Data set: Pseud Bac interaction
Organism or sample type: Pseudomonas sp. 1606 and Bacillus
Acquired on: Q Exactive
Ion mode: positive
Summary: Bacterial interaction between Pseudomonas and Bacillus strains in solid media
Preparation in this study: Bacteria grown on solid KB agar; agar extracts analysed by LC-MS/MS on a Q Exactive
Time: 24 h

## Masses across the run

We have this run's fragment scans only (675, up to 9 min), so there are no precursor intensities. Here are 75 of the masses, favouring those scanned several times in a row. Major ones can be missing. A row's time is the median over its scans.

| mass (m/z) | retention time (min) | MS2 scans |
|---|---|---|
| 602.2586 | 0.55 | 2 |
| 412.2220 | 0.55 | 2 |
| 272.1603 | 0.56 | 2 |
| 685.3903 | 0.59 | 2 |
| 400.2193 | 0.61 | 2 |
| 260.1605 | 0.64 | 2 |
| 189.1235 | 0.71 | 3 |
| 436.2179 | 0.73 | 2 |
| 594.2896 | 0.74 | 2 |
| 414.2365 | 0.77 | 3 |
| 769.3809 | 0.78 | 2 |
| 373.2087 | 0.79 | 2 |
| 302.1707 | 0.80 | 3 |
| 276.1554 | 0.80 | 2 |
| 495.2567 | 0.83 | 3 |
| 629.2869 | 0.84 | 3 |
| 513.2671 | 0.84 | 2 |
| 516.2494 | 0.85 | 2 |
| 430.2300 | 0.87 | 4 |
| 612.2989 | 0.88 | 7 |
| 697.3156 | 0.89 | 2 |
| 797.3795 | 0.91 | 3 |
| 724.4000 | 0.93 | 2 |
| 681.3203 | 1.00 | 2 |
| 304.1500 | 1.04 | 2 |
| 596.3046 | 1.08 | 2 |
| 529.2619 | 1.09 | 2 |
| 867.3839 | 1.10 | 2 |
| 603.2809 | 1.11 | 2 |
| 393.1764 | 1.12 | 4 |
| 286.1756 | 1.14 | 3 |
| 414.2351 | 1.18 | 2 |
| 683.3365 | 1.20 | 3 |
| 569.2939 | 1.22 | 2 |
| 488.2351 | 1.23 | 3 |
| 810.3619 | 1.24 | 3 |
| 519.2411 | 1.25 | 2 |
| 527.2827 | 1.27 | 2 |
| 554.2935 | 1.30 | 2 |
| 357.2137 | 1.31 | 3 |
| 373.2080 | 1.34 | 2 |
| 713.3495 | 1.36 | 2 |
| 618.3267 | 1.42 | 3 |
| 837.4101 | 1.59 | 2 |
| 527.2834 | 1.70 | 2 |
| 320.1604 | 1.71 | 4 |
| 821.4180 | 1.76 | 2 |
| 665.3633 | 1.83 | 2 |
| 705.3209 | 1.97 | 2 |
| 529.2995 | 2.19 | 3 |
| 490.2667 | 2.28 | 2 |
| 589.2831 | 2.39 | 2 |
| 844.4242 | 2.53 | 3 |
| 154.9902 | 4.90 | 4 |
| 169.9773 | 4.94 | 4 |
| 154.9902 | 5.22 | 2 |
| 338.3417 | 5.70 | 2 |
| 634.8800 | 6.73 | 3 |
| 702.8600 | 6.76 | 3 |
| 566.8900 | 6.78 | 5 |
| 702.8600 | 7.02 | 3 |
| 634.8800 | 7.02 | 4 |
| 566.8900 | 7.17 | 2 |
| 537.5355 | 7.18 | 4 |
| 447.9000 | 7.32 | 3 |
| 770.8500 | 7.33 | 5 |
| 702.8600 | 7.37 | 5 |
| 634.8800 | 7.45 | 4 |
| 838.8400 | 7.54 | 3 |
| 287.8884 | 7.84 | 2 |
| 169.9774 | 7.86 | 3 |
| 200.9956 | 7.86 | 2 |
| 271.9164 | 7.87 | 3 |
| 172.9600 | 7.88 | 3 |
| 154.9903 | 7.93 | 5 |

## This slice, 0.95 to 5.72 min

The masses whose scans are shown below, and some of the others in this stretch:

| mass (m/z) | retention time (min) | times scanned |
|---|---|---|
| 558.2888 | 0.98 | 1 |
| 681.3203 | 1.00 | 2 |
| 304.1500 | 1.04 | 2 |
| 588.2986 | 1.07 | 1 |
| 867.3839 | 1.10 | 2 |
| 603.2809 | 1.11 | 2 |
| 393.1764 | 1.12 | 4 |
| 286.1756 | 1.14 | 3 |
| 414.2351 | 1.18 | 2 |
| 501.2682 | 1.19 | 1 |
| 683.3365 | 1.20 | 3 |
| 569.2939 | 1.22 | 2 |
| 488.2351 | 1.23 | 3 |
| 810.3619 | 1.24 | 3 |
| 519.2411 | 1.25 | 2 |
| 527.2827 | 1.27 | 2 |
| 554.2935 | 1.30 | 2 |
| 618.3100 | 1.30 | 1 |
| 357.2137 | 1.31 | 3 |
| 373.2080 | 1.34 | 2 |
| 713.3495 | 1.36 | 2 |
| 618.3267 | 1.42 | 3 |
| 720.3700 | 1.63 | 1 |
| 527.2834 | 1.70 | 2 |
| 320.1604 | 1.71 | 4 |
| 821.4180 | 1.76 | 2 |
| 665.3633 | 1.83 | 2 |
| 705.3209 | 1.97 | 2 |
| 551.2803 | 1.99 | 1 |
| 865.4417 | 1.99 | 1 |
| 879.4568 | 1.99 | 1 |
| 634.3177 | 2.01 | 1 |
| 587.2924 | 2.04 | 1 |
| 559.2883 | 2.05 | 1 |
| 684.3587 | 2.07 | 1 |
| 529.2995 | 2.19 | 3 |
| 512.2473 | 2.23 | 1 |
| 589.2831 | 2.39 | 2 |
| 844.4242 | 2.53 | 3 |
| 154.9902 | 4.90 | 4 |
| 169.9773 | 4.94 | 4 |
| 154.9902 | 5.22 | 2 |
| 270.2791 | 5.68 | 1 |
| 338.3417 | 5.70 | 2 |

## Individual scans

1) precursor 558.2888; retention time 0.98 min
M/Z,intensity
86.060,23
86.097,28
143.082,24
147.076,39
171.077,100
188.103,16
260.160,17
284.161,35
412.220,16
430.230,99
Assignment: Likely formula C23H39N7O9 ([M+H]+, ion C23H40N7O9+). Class: Carboxylic acids and derivatives.
Peak formulas, by exact mass:
430.230 C18H32N5O7+
412.220 C18H30N5O6+
260.160 C11H22N3O4+
188.103 C7H14N3O3+
171.077 C7H11N2O3+
147.076 C5H11N2O3+
143.082 C6H11N2O2+
86.097 C5H12N+
86.060 C4H8NO+

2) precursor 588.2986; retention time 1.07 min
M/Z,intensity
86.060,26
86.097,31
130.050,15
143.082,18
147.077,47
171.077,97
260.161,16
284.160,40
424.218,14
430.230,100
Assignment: Likely formula C24H41N7O10 ([M+H]+, ion C24H42N7O10+). Class: Carboxylic acids and derivatives.
Peak formulas, by exact mass:
430.230 C18H32N5O7+
284.160 C13H22N3O4+
171.077 C7H11N2O3+
147.077 C5H11N2O3+
143.082 C6H11N2O2+
130.050 C5H8NO3+
86.097 C5H12N+
86.060 C4H8NO+

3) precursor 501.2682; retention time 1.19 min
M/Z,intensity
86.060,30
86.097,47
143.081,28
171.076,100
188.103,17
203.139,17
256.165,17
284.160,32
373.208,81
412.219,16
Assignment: Likely formula C21H36N6O8 ([M+H]+, ion C21H37N6O8+). Class: Carboxylic acids and derivatives.
Peak formulas, by exact mass:
412.219 C18H30N5O6+
373.208 C16H29N4O6+
284.160 C13H22N3O4+
256.165 C12H22N3O3+
203.139 C9H19N2O3+
188.103 C7H14N3O3+
171.076 C7H11N2O3+
143.081 C6H11N2O2+
86.097 C5H12N+
86.060 C4H8NO+
Structure candidates for C21H36N6O8 [M+H]+, most likely first:
CCC(C)C(NC(=O)CNC(=O)C1CC(O)CN1C(=O)C(C)NC(=O)CN)C(=O)NC(C)C(=O)O (in silico) 0.11
something else 0.89

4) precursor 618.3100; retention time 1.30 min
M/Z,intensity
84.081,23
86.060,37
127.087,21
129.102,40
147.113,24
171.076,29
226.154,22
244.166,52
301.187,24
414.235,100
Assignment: Low-mass fragments fit 171.076 C7H11N2O3+, 147.113 C6H15N2O2+, 86.060 C4H8NO+, 84.081 C5H10N+. Commonly read as 84.081 (lysine or pipecolate immonium), though other structures fit. No confident formula. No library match.

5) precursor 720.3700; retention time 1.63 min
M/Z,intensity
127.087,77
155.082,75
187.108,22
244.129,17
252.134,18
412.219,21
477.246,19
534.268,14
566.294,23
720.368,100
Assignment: Likely formula C32H49N9O10 ([M+H]+, ion C32H50N9O10+). Class: Polypeptides.
Peak formulas, by exact mass:
720.368 C32H50N9O10+ precursor
252.134 C12H18N3O3+
244.129 C10H18N3O4+
187.108 C8H15N2O3+
Structure candidates for C32H49N9O10 [M+H]+, most likely first:
CC(NC(=O)C1CCCN1C(=O)CNC(=O)C(C)NC(=O)C1CCCN1C(=O)CNC(=O)C1CCCN1C(=O)C1CCCN1C(=O)CN)C(=O)O (in silico) 0.17
something else 0.83

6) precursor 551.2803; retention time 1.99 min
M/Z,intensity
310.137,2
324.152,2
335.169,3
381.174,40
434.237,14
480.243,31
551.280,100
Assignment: Likely formula C23H40N6O8 ([M+Na]+, ion C23H40N6NaO8+).
Peak formulas, by exact mass:
551.280 C23H40N6NaO8+ precursor
434.237 C19H33N5NaO5+

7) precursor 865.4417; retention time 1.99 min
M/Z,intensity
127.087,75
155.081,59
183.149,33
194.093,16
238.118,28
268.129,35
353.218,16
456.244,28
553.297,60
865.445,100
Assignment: Ion formula probably C38H61N10O13+.
Peak formulas, by exact mass:
865.445 C38H61N10O13+ precursor
238.118 C11H16N3O3+
194.093 C9H12N3O2+
183.149 C10H19N2O+

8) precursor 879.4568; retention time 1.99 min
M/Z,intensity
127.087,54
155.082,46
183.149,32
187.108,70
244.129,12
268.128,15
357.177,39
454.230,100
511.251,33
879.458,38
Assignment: Ion formula probably C39H63N10O13+.
Peak formulas, by exact mass:
879.458 C39H63N10O13+ precursor
244.129 C10H18N3O4+
187.108 C8H15N2O3+
183.149 C10H19N2O+

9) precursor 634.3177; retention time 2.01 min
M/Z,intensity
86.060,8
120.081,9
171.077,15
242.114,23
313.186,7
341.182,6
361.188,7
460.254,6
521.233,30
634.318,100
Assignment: Ion formula probably C27H45N7NaO9+.
Peak formulas, by exact mass:
634.318 C27H45N7NaO9+ precursor
171.077 C7H11N2O3+
120.081 C8H10N+
86.060 C4H8NO+

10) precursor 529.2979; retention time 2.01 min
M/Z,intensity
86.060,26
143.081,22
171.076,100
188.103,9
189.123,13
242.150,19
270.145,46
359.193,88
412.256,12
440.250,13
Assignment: Likely formula C23H40N6O8 ([M+H]+, ion C23H41N6O8+). Class: Carboxylic acids and derivatives.
Peak formulas, by exact mass:
440.250 C20H34N5O6+
412.256 C19H34N5O5+
359.193 C15H27N4O6+
270.145 C12H20N3O4+
242.150 C11H20N3O3+
189.123 C8H17N2O3+
188.103 C7H14N3O3+
171.076 C7H11N2O3+
143.081 C6H11N2O2+
86.060 C4H8NO+

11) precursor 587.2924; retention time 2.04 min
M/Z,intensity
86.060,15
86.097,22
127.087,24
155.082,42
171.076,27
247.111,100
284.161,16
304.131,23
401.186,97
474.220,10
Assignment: Ion formula probably C30H43N4O6S+. A better scan would help confirm this.
Peak formulas, by exact mass:
474.220 C28H32N3O2S+
401.186 C17H29N4O5S+
284.161 C13H22N3O4+
171.076 C7H11N2O3+
86.097 C5H12N+
86.060 C4H8NO+
Structure candidates for C30H42N4O6S [M+H]+, most likely first:
Cc1ncsc1-c1ccc(CNC(=O)C2CC(O)CN2C(=O)C(NC(=O)CCCCCCC(=O)O)C(C)(C)C)cc1 0.16
something else 0.84

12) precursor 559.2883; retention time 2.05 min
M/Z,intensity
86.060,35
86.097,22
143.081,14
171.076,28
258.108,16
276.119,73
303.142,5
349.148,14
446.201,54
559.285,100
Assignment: Likely formula C25H40N6O7 ([M+Na]+, ion C25H40N6NaO7+). A better scan would help confirm this.
Peak formulas, by exact mass:
559.285 C25H40N6NaO7+ precursor
446.201 C19H29N5NaO6+
276.119 C10H18N3O6+
258.108 C10H16N3O5+
171.076 C7H11N2O3+
143.081 C6H11N2O2+
86.097 C5H12N+
86.060 C4H8NO+

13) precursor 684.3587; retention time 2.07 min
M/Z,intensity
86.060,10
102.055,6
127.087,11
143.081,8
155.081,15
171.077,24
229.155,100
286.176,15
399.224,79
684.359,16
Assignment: Low-mass fragments fit 171.077 C7H11N2O3+, 143.081 C6H11N2O2+, 102.055 C4H8NO2+, 86.060 C4H8NO+. No confident formula. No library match.

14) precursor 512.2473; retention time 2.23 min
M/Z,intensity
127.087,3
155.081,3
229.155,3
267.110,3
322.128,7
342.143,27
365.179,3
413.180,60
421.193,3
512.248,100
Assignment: Likely formula C24H35N5O6 ([M+Na]+, ion C24H35N5NaO6+). Class: Polypeptides. This ion alone may not settle the call.
Peak formulas, by exact mass:
512.248 C24H35N5NaO6+ precursor
365.179 C15H26N4NaO5+

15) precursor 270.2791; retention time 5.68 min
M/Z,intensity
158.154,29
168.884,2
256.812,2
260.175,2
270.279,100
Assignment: Ion formula C17H36NO+; adduct and structure open.
Peak formulas, by exact mass:
270.279 C17H36NO+ precursor
158.154 C9H20NO+

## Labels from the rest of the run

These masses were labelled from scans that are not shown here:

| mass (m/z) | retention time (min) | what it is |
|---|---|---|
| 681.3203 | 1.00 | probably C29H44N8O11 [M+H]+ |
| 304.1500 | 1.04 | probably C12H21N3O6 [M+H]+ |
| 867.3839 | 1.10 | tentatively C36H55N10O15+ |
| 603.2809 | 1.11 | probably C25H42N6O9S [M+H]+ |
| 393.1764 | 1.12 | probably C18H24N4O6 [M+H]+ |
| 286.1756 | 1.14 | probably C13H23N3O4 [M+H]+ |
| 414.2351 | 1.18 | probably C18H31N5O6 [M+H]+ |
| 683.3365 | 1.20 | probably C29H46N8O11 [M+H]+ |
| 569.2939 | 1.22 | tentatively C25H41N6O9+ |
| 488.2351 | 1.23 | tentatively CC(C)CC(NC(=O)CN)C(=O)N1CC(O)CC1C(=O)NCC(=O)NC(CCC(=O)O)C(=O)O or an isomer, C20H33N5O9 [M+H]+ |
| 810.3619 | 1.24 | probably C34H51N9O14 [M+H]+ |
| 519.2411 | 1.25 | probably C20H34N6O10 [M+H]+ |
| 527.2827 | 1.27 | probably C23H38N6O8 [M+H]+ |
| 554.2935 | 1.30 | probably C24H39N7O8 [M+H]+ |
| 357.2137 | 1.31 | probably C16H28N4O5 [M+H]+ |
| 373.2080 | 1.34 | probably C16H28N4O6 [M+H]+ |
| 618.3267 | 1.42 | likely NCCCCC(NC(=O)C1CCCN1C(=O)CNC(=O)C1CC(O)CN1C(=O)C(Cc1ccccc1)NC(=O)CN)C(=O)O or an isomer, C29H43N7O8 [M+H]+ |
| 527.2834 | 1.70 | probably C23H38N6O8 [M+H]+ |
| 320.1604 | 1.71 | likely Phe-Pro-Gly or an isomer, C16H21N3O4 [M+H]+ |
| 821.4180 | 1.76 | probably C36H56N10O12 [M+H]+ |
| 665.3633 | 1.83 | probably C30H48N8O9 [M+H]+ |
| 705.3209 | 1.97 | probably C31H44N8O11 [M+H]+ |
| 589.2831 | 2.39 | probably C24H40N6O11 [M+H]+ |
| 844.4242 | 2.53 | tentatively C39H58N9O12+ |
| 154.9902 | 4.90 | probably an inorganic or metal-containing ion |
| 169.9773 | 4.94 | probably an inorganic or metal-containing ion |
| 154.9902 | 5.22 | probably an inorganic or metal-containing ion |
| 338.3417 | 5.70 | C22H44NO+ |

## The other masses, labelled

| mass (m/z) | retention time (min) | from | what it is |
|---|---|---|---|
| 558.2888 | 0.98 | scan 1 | probably C23H39N7O9 [M+H]+ |
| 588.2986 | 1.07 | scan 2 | probably C24H41N7O10 [M+H]+ |
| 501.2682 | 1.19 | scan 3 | probably C21H36N6O8 [M+H]+ |
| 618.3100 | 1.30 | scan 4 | unknown |
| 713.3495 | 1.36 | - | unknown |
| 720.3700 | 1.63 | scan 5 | probably C32H49N9O10 [M+H]+ |
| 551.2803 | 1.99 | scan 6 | probably C23H40N6O8 [M+Na]+ |
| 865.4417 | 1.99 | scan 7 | tentatively C38H61N10O13+ |
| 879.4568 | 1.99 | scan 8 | tentatively C39H63N10O13+ |
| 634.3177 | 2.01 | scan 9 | tentatively C27H45N7NaO9+ |
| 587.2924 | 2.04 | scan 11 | tentatively C30H43N4O6S+ |
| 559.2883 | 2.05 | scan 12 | probably C25H40N6O7 [M+Na]+ |
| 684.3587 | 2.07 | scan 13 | unknown |
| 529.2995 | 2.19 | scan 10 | probably C23H40N6O8 [M+H]+ |
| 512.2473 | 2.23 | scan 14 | probably C24H35N5O6 [M+Na]+ |
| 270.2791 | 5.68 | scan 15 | C17H36NO+ |